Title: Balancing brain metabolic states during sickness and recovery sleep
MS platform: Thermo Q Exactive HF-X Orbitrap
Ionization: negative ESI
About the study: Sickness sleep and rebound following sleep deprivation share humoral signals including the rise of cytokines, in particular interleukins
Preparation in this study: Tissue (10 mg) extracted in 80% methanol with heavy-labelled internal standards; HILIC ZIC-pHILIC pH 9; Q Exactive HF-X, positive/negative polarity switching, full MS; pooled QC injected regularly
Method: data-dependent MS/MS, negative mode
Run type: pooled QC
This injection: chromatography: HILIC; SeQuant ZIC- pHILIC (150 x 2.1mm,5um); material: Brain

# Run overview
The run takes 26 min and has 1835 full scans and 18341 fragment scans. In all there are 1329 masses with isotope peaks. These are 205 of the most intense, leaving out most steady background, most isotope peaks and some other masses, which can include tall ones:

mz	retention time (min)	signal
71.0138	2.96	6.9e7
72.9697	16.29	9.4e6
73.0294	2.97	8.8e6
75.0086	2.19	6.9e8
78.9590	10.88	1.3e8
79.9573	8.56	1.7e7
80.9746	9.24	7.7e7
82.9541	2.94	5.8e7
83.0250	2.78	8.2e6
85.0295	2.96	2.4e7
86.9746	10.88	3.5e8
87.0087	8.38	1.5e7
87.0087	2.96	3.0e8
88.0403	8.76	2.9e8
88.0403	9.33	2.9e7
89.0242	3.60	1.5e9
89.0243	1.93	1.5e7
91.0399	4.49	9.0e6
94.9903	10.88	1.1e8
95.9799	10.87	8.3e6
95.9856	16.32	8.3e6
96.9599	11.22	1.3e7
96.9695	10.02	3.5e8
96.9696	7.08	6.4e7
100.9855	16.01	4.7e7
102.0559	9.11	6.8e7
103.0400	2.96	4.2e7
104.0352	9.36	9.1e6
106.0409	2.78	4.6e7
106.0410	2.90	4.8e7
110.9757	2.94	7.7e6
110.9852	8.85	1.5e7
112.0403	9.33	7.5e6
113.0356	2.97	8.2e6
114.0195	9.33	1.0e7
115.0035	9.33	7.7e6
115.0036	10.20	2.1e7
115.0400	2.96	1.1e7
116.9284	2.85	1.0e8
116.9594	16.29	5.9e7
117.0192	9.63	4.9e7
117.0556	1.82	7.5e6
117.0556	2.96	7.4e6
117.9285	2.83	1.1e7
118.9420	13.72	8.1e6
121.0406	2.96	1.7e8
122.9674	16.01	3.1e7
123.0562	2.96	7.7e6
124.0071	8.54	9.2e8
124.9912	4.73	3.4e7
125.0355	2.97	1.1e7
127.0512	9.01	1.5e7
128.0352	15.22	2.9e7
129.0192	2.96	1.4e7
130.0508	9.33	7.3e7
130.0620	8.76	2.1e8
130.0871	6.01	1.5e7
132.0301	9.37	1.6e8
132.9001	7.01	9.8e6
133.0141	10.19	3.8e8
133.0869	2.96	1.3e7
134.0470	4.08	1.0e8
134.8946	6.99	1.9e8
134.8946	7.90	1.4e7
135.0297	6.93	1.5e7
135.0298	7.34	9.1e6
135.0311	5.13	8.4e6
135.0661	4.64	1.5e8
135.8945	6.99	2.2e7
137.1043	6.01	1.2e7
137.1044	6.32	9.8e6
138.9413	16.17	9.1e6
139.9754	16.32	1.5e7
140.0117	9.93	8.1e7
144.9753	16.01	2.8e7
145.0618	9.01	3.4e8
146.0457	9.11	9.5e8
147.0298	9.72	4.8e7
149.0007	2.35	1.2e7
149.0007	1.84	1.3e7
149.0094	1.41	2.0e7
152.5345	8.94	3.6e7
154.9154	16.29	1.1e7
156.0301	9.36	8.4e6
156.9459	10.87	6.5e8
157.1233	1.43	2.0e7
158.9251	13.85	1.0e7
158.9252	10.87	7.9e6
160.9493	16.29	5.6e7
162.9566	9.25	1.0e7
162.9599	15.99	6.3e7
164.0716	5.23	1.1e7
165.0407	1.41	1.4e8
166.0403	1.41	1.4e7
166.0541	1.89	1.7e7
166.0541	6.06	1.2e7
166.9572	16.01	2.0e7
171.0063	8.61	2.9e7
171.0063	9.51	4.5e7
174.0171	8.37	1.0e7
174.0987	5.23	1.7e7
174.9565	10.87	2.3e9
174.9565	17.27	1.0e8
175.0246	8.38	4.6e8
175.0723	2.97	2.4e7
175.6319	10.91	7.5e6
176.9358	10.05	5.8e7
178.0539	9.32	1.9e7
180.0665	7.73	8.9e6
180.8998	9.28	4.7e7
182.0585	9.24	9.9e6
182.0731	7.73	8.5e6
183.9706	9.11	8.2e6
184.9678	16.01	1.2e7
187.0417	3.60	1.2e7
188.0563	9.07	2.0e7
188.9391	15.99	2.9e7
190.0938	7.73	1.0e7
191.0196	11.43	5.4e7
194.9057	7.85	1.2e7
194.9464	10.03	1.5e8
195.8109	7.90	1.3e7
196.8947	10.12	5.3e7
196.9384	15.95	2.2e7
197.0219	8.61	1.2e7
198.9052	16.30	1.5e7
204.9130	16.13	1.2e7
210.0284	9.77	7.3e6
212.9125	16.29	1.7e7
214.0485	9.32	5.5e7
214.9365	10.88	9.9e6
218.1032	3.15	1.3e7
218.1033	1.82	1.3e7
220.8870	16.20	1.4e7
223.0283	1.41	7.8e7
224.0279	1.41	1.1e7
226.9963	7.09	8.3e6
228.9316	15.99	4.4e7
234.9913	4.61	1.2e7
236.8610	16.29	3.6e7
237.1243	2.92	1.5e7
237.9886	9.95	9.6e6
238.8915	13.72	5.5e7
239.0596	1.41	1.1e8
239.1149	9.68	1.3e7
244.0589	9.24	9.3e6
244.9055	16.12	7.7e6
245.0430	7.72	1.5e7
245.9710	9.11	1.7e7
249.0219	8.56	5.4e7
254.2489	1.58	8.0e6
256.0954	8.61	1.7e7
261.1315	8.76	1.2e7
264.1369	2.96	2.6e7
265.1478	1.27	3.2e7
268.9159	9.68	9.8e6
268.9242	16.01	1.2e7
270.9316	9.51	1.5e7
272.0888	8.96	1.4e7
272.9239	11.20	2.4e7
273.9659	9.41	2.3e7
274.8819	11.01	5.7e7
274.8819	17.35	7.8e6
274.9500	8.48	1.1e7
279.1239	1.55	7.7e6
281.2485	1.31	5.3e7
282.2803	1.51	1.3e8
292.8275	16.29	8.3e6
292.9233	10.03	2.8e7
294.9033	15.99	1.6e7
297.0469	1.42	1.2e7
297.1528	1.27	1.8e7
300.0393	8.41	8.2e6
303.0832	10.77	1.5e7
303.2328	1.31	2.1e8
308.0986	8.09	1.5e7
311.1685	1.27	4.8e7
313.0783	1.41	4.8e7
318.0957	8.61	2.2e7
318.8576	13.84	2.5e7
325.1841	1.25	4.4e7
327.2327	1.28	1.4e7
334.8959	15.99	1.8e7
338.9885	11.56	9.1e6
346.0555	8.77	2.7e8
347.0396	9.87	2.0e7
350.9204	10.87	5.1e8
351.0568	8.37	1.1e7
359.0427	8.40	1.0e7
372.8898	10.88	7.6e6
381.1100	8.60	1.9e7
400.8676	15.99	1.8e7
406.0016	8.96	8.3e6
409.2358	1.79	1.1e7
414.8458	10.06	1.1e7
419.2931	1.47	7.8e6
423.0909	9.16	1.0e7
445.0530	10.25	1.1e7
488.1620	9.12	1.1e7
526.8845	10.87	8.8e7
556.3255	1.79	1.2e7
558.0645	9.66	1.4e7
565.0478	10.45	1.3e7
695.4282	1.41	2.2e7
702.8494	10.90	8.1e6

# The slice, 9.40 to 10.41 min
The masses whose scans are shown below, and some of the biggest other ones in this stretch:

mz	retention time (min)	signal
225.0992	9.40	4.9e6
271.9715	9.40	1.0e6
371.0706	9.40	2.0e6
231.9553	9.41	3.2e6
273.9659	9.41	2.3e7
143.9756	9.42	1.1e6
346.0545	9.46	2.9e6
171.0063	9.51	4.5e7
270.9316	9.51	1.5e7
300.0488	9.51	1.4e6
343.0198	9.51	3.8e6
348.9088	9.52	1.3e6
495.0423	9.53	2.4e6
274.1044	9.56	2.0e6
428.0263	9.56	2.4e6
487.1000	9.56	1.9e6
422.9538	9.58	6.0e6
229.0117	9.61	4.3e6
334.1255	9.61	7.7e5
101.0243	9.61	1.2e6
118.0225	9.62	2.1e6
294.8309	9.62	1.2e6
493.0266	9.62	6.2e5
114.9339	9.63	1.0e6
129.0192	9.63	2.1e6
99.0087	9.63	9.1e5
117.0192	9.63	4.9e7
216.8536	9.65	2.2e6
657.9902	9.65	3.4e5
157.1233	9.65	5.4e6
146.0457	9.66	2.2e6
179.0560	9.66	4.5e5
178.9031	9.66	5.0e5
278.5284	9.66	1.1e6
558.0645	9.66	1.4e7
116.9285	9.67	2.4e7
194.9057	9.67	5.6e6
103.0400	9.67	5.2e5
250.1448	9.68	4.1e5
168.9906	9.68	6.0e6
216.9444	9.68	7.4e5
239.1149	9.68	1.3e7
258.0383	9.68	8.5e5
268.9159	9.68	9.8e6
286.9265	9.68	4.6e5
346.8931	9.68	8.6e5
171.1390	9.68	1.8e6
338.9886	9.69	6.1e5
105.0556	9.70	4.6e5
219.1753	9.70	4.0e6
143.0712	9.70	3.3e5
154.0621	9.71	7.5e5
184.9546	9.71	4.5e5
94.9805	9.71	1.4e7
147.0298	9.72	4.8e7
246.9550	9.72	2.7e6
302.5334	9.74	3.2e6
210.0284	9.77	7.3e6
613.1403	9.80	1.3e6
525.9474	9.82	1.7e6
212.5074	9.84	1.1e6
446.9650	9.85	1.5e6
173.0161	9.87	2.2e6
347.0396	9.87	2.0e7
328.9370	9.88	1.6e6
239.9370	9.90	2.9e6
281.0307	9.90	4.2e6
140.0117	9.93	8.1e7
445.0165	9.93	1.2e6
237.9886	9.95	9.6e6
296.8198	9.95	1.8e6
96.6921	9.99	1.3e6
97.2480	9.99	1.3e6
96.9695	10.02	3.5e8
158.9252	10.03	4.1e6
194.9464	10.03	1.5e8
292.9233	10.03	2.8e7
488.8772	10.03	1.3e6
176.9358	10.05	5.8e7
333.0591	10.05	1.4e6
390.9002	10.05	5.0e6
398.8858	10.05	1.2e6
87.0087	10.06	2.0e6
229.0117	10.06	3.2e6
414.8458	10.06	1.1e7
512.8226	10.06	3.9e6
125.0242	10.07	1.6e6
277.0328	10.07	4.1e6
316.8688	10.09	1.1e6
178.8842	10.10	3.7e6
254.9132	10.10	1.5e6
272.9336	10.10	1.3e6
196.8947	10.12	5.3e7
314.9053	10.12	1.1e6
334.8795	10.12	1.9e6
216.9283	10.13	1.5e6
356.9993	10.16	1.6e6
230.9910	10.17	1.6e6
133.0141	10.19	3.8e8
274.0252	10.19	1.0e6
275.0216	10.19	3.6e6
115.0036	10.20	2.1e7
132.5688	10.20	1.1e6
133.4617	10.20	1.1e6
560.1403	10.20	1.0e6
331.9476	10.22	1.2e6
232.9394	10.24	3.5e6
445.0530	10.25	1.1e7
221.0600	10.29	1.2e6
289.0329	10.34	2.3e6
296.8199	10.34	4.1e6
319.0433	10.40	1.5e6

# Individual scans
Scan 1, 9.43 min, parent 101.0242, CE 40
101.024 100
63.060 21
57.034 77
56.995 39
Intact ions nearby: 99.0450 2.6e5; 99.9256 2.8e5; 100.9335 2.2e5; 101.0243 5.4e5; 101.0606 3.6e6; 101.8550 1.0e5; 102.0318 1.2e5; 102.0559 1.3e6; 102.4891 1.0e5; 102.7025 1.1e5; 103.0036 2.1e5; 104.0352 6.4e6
Composition C4H5O3-; not identified further. (p = 1.00).
Peak assignments: 101.024 = precursor; 57.034 = C3H5O- (CO2 lost)

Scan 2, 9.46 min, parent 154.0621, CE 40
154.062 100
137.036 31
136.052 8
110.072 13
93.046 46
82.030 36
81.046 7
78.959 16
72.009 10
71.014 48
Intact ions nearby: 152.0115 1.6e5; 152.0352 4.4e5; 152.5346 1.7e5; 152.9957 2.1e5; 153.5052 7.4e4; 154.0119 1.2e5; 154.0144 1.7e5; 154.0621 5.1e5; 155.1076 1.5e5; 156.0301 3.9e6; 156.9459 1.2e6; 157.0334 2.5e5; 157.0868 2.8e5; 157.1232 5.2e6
Composition C6H8N3O2-; not identified further. (p = 1.00). Class: Carboxylic acids and derivatives.
Peak assignments: 154.062 = precursor; 137.036 = C6H5N2O2- (NH3 lost); 136.052 = C6H6N3O- (H2O lost); 110.072 = C5H8N3- (CO2 lost); 93.046 = C5H5N2- (CH3NO2 lost); 82.030 = C4H4NO- (C2H4N2O lost); 81.046 = C4H5N2- (C2H3NO2 lost); 72.009 = C2H2NO2- (C4H6N2 lost); 71.014 = C3H3O2- (C3H5N3 lost)

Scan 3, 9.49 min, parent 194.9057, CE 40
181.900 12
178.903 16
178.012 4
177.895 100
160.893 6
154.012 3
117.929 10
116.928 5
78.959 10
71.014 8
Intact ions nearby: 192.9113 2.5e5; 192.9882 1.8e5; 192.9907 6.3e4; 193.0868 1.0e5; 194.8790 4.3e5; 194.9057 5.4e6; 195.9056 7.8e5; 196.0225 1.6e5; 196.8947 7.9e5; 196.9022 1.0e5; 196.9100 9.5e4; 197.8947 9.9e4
Reads as inorganic or metal-containing ion. (p = 0.80)

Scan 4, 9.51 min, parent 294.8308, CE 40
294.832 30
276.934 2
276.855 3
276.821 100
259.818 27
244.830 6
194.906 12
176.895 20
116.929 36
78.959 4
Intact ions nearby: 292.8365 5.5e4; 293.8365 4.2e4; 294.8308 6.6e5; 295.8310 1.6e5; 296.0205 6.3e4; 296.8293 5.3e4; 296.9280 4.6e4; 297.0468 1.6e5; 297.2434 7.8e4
Reads as inorganic or metal-containing ion. (p = 0.80)

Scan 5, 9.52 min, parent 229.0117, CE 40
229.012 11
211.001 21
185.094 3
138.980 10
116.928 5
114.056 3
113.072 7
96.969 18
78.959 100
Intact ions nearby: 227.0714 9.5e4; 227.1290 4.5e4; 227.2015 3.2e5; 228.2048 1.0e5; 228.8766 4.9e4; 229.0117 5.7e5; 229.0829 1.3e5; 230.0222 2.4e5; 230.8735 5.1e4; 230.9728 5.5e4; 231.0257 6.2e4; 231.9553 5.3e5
Composition C5H10O8P-; not identified further. (p = 1.00).
Peak assignments: 229.012 = precursor; 211.001 = C5H8O7P- (H2O lost); 138.980 = C2H4O5P- (C3H6O3 lost); 96.969 = H2O4P-; 78.959 = O3P-

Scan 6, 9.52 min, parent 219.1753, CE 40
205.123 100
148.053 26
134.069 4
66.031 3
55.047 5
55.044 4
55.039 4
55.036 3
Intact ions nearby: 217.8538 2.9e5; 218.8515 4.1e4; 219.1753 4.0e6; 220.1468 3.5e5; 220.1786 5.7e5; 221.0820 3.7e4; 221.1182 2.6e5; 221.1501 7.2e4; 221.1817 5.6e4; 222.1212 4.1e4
Ion formula probably C15H23O-. Some main peaks are unassigned, so the spectrum may be mixed.

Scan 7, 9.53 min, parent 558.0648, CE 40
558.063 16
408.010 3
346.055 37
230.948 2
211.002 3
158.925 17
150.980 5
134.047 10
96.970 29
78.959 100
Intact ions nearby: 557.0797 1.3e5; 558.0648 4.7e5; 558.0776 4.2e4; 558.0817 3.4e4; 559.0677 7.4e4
[M-H]-, C15H23N5O14P2, Nc1ncnc2c1ncn2C1OC(COP(=O)(O)OP(=O)(O)OCC2OC(O)C(O)C2O)C(O)C1O, Adenosine 5'-diphosphoribose [level 2] Ambiguous: Nc1ncnc2c1ncn2C1OC(COP(=O)(O)OP(=O)(O)OCC(O)C(O)C(O)C=O)C(O)C1O fits too. (Nucleosides, nucleotides, and analogues > Purine nucleotides).
Peak assignments: 558.063 = precursor; 346.055 = C10H13N5O7P-; 230.948 = C4HN4O4P2-; 150.980 = C3H4O5P-; 134.047 = C5H4N5-; 96.970 = H2O4P-; 78.959 = O3P-

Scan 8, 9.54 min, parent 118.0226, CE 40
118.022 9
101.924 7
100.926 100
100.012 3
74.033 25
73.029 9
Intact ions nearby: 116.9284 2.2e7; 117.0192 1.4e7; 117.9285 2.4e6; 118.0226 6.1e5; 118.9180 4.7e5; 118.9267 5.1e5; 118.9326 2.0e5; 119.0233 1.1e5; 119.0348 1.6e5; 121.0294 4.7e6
Composition C4H5O4-; not identified further. What was isolated is the M+1 isotope of that ion. The spectrum may be mixed.

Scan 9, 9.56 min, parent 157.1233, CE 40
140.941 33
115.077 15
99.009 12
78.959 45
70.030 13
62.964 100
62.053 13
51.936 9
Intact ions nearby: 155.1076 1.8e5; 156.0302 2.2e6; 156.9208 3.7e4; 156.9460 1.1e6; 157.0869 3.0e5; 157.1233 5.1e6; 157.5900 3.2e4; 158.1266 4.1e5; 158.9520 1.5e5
Likely formula C9H18O2 ([M-H]-, ion C9H17O2-). Some main peaks are unassigned, so the spectrum may be mixed.

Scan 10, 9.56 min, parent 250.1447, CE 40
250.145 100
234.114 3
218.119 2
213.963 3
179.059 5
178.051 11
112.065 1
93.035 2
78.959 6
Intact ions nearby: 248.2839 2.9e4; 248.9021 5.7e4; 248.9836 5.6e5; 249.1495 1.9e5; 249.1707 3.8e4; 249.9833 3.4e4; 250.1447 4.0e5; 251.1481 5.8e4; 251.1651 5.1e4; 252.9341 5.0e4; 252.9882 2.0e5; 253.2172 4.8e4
Likely formula C14H21NO3 ([M-H]-, ion C14H20NO3-). (p = 0.90).
Peak assignments: 250.145 = precursor; 234.114 = C13H16NO3- (CH4 lost); 218.119 = C13H16NO2- (CH4O lost); 179.059 = C9H9NO3-•; 178.051 = C9H8NO3- (C5H12 lost); 93.035 = C6H5O-

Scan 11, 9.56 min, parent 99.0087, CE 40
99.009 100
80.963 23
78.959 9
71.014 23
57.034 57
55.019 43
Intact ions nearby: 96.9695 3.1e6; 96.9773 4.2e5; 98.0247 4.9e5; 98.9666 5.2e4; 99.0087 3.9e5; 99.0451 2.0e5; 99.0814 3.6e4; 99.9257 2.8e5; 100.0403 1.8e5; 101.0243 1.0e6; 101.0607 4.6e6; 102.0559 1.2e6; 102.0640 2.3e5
Likely formula C4H4O3 ([M-H]-, ion C4H3O3-).

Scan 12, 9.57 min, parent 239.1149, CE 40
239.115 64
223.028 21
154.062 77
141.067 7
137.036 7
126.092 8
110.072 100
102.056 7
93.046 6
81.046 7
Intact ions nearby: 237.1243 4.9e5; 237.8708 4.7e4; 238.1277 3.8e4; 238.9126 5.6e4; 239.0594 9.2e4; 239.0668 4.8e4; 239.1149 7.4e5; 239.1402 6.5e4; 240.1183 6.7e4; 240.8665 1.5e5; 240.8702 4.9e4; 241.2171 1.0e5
Likely formula C10H16N4O3 ([M-H]-, ion C10H15N4O3-). (p = 0.99).
Peak assignments: 239.115 = precursor; 154.062 = C6H8N3O2- (C4H7NO lost); 141.067 = C6H9N2O2- (C4H6N2O lost); 137.036 = C6H5N2O2-; 126.092 = C7H12NO-; 110.072 = C5H8N3-; 102.056 = C4H8NO2-; 93.046 = C5H5N2-; 81.046 = C4H5N2-
Ranked candidates for C10H16N4O3 [M-H]-: Homocarnosine, NCCCC(=O)NC(Cc1cnc[nH]1)C(=O)O (36%); other (64%)

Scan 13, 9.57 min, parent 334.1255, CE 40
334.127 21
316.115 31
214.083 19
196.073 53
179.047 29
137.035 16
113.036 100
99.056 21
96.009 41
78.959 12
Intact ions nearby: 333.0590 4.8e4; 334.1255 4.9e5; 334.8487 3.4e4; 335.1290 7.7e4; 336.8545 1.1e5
Tentatively Aspartylglycosamine, CC(=O)NC1C(NC(=O)CC(N)C(=O)O)OC(CO)C(O)C1O (C12H21N3O8, [M-H]-). (p = 0.53).
Peak assignments: 334.127 = precursor; 316.115 = C12H18N3O7- (H2O lost); 214.083 = C8H12N3O4-; 196.073 = C8H10N3O3-; 179.047 = C8H7N2O3-; 137.035 = C6H5N2O2-; 113.036 = C4H5N2O2-; 99.056 = C4H7N2O-; 96.009 = C4H2NO2-
Ranked candidates for C12H21N3O8 [M-H]-: Aspartylglycosamine, CC(=O)NC1C(NC(=O)CC(N)C(=O)O)OC(CO)C(O)C1O (53%); CC(=O)NC1C(O)C(O)C(CO)OC1C(C(N)=O)C(N)C(=O)O (10%); CC(=O)C1(NC(=O)CC(N)C(=O)O)OC(CO)C(O)C(O)C1N (8%); other (29%)

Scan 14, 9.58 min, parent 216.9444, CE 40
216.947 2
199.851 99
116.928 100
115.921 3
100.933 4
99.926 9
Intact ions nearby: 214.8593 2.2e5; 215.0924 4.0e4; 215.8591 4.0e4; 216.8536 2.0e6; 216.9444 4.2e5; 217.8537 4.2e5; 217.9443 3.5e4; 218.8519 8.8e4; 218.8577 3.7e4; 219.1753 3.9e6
Reads as inorganic or metal-containing ion. (p = 0.80) The spectrum may be mixed.

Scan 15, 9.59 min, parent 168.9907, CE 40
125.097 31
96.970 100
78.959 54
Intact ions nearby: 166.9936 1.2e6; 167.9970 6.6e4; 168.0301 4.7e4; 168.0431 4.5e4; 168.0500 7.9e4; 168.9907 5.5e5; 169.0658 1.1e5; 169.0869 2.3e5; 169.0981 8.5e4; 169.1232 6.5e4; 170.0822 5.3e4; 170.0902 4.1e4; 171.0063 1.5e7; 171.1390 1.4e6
Composition C3H6O6P-; not identified further. (p = 0.98).
Peak assignments: 96.970 = H2O4P- (C3H4O2 lost); 78.959 = O3P- (C3H6O3 lost)

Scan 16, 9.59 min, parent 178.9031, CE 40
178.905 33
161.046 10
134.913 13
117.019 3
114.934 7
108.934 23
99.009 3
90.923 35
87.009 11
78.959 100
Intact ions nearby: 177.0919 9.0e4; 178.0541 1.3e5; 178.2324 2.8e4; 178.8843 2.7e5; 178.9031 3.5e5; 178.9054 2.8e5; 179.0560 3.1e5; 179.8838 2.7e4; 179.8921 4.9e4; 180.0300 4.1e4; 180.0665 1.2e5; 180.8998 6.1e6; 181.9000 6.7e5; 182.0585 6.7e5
Reads as inorganic or metal-containing ion. This scan alone may not settle the call. (p = 0.78) The spectrum may be mixed.

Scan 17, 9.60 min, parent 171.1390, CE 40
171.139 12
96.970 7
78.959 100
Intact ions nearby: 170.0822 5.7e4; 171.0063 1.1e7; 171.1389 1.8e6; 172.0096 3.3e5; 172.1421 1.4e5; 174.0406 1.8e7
Likely formula C10H20O2 ([M-H]-, ion C10H19O2-). Some main peaks are unassigned, so the spectrum may be mixed. The spectrum may be mixed.

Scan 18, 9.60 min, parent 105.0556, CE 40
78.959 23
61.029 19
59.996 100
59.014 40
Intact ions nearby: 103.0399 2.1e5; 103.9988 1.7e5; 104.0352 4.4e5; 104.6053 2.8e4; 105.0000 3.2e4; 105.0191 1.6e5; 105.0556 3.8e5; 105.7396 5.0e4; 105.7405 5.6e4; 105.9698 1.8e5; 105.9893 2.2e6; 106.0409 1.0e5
Composition C4H9O3-; not identified further. Some main peaks are unassigned, so the spectrum may be mixed.

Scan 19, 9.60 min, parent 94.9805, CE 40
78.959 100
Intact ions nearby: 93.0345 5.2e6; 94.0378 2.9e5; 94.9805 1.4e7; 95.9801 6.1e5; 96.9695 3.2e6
Reads as inorganic or metal-containing ion. This scan alone may not settle the call. (p = 0.78)

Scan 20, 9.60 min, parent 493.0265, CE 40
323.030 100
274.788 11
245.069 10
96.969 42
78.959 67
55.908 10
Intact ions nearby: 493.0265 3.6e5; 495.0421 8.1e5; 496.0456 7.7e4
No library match. Ranked ion formulas (unconfirmed): C12H19N2O15P2-, score 0.17.

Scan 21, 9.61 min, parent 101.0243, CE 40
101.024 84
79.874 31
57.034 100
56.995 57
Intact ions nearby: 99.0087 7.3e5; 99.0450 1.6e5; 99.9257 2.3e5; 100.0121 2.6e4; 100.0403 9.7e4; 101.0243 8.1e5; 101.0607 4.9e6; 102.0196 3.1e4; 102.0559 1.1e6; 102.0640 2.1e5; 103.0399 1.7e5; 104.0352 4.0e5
Composition C4H5O3-; not identified further. (p = 1.00).
Peak assignments: 101.024 = precursor; 57.034 = C3H5O- (CO2 lost)

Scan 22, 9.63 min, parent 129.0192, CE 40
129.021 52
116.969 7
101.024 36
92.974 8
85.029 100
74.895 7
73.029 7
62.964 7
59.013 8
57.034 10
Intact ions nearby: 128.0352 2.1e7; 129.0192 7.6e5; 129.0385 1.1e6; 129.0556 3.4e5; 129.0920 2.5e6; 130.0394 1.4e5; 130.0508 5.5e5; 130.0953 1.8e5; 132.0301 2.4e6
Composition C5H5O4-; not identified further. (p = 1.00).
Peak assignments: 129.021 = precursor; 101.024 = C4H5O3- (CO lost); 85.029 = C4H5O2- (CO2 lost); 73.029 = C3H5O2- (C2O2 lost); 59.013 = C2H3O2- (C3H2O2 lost); 57.034 = C3H5O- (C2O3 lost)

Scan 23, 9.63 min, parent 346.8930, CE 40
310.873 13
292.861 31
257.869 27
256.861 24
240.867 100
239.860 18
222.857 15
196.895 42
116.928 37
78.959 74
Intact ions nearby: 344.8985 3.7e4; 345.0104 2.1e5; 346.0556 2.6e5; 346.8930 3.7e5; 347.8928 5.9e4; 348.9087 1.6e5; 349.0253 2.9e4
Reads as inorganic or metal-containing ion. (p = 0.80)

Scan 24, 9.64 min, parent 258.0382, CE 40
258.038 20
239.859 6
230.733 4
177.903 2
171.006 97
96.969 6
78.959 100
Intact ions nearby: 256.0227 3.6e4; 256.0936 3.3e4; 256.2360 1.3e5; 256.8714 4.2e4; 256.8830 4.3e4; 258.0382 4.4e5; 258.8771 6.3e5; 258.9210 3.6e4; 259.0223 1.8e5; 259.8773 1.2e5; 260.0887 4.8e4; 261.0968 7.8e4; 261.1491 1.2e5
Tentatively glycero-3-phosphoserine, NC(COP(=O)(O)OCC(O)CO)C(=O)O (C6H14NO8P, [M-H]-). (p = 0.64). Class: Glycerophospholipids.
Peak assignments: 258.038 = precursor; 171.006 = C3H8O6P- (C3H5NO2 lost); 96.969 = H2O4P-; 78.959 = O3P-
Ranked candidates for C6H14NO8P [M-H]-: glycero-3-phosphoserine, NC(COP(=O)(O)OCC(O)CO)C(=O)O (64%); NC(COP(=O)(O)OC(CO)CO)C(=O)O (5%); other (31%)

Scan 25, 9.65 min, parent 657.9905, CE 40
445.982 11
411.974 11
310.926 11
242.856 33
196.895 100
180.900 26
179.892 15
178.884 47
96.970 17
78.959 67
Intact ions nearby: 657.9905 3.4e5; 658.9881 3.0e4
Reads as inorganic or metal-containing ion. (p = 0.65)

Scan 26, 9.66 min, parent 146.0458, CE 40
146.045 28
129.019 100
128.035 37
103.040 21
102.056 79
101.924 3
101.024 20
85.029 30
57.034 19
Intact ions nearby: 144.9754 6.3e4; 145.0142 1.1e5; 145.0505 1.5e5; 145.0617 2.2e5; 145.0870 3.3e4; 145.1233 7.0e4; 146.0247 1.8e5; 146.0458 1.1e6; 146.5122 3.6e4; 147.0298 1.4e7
Composition C5H8NO4-; not identified further. (p = 1.00).
Peak assignments: 146.045 = precursor; 129.019 = C5H5O4- (NH3 lost); 128.035 = C5H6NO3- (H2O lost); 103.040 = C4H7O3- (HNCO lost); 102.056 = C4H8NO2- (CO2 lost); 101.024 = C4H5O3- (CH3NO lost); 85.029 = C4H5O2- (CH3NO2 lost); 57.034 = C3H5O- (C2H3NO3 lost)

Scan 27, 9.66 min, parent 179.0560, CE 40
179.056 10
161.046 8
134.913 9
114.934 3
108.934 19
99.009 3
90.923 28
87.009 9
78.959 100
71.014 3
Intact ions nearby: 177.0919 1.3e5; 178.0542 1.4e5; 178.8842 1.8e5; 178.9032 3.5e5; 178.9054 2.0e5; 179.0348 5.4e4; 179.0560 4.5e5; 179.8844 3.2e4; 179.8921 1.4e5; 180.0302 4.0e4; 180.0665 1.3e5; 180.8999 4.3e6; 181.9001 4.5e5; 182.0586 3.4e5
Composition C6H11O6-; not identified further. Some main peaks are unassigned, so the spectrum may be mixed. The spectrum may be mixed.

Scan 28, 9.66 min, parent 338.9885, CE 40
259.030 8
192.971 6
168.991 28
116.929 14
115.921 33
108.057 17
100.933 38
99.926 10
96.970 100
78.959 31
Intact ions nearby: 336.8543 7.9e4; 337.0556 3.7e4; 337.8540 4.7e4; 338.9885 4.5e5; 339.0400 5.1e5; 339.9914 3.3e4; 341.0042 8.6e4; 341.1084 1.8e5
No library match. Formula: undetermined. Small ions: 108.057 C5H6N3-. The spectrum may be mixed.

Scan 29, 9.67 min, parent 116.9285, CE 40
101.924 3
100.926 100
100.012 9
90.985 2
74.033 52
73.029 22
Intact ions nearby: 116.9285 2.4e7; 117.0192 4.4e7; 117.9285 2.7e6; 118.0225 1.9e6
Reads as inorganic or metal-containing ion. (p = 0.80) The spectrum may be mixed.

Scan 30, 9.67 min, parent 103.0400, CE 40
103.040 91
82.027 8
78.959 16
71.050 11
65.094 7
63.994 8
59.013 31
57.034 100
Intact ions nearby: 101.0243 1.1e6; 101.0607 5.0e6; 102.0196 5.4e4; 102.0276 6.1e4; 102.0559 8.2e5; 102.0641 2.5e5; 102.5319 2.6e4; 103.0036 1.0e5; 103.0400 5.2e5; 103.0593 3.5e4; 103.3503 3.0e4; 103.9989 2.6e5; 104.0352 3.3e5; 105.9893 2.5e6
Composition C4H7O3-; not identified further. (p = 1.00).
Peak assignments: 103.040 = precursor; 59.013 = C2H3O2- (C2H4O lost); 57.034 = C3H5O- (CH2O2 lost)

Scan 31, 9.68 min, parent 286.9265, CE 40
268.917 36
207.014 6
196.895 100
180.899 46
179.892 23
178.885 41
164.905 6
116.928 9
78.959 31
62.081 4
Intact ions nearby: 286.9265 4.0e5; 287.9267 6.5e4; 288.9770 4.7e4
Reads as inorganic or metal-containing ion. (p = 0.65)

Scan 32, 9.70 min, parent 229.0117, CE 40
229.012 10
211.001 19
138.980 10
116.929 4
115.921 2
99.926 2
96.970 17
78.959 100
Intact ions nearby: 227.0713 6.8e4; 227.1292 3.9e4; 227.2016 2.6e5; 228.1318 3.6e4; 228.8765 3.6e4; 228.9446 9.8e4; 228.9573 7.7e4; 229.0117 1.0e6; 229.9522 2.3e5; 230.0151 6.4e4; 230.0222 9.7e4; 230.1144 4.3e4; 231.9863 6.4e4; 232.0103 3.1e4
Composition C5H10O8P-; not identified further. (p = 1.00).
Peak assignments: 229.012 = precursor; 211.001 = C5H8O7P- (H2O lost); 138.980 = C2H4O5P- (C3H6O3 lost); 96.970 = H2O4P-; 78.959 = O3P-

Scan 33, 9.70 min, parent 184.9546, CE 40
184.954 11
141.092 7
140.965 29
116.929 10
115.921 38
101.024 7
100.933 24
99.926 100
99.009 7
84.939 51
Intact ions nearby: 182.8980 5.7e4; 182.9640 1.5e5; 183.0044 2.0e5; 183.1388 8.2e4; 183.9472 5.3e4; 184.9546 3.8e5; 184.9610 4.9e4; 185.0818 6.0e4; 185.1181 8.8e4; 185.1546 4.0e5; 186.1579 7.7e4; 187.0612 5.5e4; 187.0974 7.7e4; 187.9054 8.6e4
Reads as inorganic or metal-containing ion. (p = 0.80) The spectrum may be mixed.

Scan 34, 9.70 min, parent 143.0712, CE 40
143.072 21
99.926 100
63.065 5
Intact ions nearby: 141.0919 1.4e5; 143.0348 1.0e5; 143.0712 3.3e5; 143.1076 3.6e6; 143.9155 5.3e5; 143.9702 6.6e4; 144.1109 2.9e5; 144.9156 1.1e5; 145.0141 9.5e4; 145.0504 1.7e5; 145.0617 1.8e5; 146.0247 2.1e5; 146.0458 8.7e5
Ion formula probably C7H11O3-. The spectrum may be mixed.

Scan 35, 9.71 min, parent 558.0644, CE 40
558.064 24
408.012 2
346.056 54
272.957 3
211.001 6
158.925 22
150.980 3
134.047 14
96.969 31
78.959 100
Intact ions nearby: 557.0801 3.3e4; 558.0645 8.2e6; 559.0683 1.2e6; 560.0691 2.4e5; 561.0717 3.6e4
Adenosine 5'-diphosphoribose, C15H23N5O14P2, [M-H]-, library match (level 2). SMILES Nc1ncnc2c1ncn2C1OC(COP(=O)(O)OP(=O)(O)OCC2OC(O)C(O)C2O)C(O)C1O Ambiguous: Nc1ncnc2c1ncn2C1OC(COP(=O)(O)OP(=O)(O)OCC(O)C(O)C(O)C=O)C(O)C1O fits too. Class: Purine nucleotides.
Peak assignments: 558.064 = precursor; 346.056 = C10H13N5O7P-; 211.001 = C5H8O7P-; 150.980 = C3H4O5P-; 134.047 = C5H4N5-; 96.969 = H2O4P-; 78.959 = O3P-

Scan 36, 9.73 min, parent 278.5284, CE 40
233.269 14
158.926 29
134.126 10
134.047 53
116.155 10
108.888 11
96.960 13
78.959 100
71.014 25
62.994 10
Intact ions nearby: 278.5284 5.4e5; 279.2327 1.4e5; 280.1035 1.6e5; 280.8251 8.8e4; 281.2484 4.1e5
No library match. Formula: undetermined. Small ions: 71.014 C3H3O2-.

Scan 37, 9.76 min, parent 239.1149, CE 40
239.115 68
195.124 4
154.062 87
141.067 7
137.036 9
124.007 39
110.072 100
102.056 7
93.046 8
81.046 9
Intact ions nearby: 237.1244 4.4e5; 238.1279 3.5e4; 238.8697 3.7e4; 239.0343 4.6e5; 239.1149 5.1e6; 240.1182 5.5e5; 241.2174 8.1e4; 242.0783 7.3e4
Likely formula C10H16N4O3 ([M-H]-, ion C10H15N4O3-). (p = 1.00).
Peak assignments: 239.115 = precursor; 195.124 = C9H15N4O- (CO2 lost); 154.062 = C6H8N3O2- (C4H7NO lost); 141.067 = C6H9N2O2- (C4H6N2O lost); 137.036 = C6H5N2O2-; 110.072 = C5H8N3-; 102.056 = C4H8NO2-; 93.046 = C5H5N2-; 81.046 = C4H5N2-
Ranked candidates for C10H16N4O3 [M-H]-: Homocarnosine, NCCCC(=O)NC(Cc1cnc[nH]1)C(=O)O (36%); other (64%)

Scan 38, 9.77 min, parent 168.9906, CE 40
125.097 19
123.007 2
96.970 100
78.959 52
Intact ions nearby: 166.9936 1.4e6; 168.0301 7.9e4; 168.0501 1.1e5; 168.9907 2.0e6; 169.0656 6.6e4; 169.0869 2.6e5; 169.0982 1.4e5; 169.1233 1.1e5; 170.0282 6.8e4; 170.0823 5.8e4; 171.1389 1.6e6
Likely formula C3H7O6P ([M-H]-, ion C3H6O6P-). (p = 0.97).
Peak assignments: 96.970 = H2O4P- (C3H4O2 lost); 78.959 = O3P- (C3H6O3 lost)
Ranked candidates for C3H7O6P [M-H]-: Glyceraldehyde 3-phosphate, O=CC(O)COP(=O)(O)O (35%); other (65%)

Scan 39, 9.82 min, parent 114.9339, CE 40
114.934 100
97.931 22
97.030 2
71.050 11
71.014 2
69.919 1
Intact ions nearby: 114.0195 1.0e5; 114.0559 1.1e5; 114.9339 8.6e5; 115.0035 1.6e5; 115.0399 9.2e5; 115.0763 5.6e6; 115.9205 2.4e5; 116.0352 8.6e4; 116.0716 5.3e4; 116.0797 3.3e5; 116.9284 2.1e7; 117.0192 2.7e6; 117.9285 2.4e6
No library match. Formula: undetermined. The spectrum may be mixed.

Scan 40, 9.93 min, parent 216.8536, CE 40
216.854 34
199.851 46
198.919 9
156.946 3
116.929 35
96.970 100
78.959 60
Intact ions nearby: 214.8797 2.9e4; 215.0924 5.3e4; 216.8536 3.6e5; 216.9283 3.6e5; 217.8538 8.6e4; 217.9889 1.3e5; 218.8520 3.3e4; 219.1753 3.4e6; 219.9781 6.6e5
Reads as inorganic or metal-containing ion. (p = 0.80) The spectrum may be mixed.

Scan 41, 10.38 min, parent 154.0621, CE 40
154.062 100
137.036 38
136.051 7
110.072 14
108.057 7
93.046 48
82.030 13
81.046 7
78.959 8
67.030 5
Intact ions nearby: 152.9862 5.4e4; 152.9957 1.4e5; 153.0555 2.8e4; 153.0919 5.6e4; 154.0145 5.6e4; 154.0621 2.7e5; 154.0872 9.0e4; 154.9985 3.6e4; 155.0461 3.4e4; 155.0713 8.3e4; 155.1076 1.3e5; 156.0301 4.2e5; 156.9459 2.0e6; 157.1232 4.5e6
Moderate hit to histidine, NC(Cc1cnc[nH]1)C(=O)O; C6H9N3O2 as [M-H]-. The formula is firmer than the structure. Compound class: Carboxylic acids and derivatives.
Peak assignments: 154.062 = precursor; 137.036 = C6H5N2O2- (NH3 lost); 136.051 = C6H6N3O- (H2O lost); 110.072 = C5H8N3- (CO2 lost); 108.057 = C5H6N3- (CH2O2 lost); 93.046 = C5H5N2- (CH3NO2 lost); 81.046 = C4H5N2- (C2H3NO2 lost); 67.030 = C3H3N2- (C3H5NO2 lost)

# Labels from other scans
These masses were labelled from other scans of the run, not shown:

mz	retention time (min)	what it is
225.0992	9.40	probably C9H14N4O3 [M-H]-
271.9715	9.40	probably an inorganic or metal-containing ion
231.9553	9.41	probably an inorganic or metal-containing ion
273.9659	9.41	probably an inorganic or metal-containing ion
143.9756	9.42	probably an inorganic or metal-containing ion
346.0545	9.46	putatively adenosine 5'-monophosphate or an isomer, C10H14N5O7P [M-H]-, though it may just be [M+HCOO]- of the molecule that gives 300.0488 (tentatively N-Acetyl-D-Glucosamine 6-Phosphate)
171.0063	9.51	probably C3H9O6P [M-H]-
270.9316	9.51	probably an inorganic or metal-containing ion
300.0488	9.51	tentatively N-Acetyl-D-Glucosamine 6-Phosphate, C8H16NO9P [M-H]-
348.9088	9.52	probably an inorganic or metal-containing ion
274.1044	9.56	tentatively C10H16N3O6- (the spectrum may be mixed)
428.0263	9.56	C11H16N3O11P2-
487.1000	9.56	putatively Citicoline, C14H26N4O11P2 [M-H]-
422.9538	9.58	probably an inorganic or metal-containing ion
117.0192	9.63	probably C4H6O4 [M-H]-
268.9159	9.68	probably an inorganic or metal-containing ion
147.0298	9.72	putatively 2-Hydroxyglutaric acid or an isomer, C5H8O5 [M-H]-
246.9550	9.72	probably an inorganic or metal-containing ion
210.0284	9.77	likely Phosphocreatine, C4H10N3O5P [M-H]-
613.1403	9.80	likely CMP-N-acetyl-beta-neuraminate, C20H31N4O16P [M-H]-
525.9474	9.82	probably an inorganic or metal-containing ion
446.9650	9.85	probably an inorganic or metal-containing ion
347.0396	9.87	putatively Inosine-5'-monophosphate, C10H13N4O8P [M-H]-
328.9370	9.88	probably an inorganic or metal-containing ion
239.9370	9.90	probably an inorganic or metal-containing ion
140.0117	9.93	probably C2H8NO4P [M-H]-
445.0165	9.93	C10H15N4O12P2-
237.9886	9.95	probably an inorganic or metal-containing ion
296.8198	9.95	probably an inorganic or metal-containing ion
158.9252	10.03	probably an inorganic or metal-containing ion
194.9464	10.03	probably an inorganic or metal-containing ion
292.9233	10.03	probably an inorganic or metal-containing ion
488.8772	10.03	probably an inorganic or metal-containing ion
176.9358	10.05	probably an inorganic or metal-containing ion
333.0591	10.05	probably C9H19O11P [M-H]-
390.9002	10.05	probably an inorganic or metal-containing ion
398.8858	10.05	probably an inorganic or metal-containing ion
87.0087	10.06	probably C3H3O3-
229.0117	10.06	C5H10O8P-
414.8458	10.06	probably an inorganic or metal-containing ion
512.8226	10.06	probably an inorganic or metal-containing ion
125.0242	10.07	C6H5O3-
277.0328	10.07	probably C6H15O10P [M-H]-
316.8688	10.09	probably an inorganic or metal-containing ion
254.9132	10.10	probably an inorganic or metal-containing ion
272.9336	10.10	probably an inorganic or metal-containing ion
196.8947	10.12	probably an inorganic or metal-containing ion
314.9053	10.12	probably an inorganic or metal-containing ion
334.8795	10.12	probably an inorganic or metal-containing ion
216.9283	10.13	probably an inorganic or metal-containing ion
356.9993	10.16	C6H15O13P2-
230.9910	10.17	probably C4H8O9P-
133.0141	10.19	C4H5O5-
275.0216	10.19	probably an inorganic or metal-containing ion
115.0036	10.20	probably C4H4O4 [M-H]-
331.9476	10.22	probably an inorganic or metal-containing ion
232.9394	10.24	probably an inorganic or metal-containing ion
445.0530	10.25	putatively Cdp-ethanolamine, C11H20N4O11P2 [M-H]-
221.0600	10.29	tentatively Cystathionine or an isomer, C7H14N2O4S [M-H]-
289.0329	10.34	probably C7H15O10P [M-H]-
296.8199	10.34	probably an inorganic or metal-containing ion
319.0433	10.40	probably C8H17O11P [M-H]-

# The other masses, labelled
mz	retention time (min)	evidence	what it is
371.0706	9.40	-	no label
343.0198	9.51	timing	probably [2M-H]- of the molecule that gives 171.0063 (C3H9O6P)
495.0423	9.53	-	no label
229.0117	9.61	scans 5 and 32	C5H10O8P-
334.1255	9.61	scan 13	tentatively Aspartylglycosamine, C12H21N3O8 [M-H]-
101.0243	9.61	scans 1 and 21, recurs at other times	C4H5O3- (perhaps background, or a peak's tail)
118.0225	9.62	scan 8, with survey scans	probably an isotope peak of 117.0192
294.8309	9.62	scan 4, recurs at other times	probably an inorganic or metal-containing ion (perhaps background, or a peak's tail)
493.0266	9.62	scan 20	no label
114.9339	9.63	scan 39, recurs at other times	no label (perhaps background, or a peak's tail)
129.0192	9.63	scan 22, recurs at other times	C5H5O4- (perhaps background, or a peak's tail)
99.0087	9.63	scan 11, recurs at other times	probably C4H4O3 [M-H]- (perhaps background, or a peak's tail)
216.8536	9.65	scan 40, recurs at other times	probably an inorganic or metal-containing ion (perhaps background, or a peak's tail)
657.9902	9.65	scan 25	probably an inorganic or metal-containing ion
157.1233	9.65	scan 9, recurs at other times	probably C9H18O2 [M-H]- (the spectrum may be mixed) (perhaps background, or a peak's tail)
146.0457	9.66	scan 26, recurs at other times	C5H8NO4- (perhaps background, or a peak's tail)
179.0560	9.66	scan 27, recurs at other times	probably C6H11O6- (the spectrum may be mixed) (perhaps background, or a peak's tail)
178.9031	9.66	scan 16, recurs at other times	probably an inorganic or metal-containing ion (perhaps background, or a peak's tail)
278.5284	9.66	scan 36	no label
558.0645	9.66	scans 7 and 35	putatively Adenosine 5'-diphosphoribose or an isomer, C15H23N5O14P2 [M-H]-
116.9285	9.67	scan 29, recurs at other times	probably an inorganic or metal-containing ion (perhaps background, or a peak's tail)
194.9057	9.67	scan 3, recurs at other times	probably an inorganic or metal-containing ion (perhaps background, or a peak's tail)
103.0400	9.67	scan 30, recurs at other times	C4H7O3- (perhaps background, or a peak's tail)
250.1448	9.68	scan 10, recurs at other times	probably C14H21NO3 [M-H]- (perhaps background, or a peak's tail)
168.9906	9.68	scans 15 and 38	probably C3H7O6P [M-H]-
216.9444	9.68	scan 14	probably an inorganic or metal-containing ion
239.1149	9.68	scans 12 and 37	probably C10H16N4O3 [M-H]-
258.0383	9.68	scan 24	tentatively glycero-3-phosphoserine, C6H14NO8P [M-H]-
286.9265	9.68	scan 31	probably an inorganic or metal-containing ion
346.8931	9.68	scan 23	probably an inorganic or metal-containing ion
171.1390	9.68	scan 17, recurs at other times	probably C10H20O2 [M-H]- (the spectrum may be mixed) (perhaps background, or a peak's tail)
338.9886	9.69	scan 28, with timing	probably [2M-H]- of the molecule that gives 168.9906 (C3H7O6P)
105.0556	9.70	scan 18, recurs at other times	probably C4H9O3- (the spectrum may be mixed) (perhaps background, or a peak's tail)
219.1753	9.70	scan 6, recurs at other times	tentatively C15H23O- (the spectrum may be mixed) (perhaps background, or a peak's tail)
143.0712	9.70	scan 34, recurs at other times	tentatively C7H11O3- (the spectrum may be mixed) (perhaps background, or a peak's tail)
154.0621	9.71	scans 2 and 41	tentatively histidine or an isomer, C6H9N3O2 [M-H]-
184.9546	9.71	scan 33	probably an inorganic or metal-containing ion
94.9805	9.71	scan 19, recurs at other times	probably an inorganic or metal-containing ion (perhaps background, or a peak's tail)
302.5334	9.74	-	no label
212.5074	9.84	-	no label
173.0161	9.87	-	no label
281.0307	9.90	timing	probably [2M-H]- of the molecule that gives 140.0117 (C2H8NO4P)
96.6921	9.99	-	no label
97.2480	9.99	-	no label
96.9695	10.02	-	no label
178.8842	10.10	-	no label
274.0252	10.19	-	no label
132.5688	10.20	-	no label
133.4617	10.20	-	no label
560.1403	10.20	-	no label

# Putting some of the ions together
- At 9.51 min, 2 masses probably come from one molecule, C3H9O6P: 171.0063 [M-H]- and 343.0198 [2M-H]-.
- At 9.68 min, 2 masses probably come from one molecule, C3H7O6P: 168.9906 [M-H]- and 338.9886 [2M-H]-.
- At 9.93 min, 2 masses probably come from one molecule, C2H8NO4P: 140.0117 [M-H]- and 281.0307 [2M-H]-.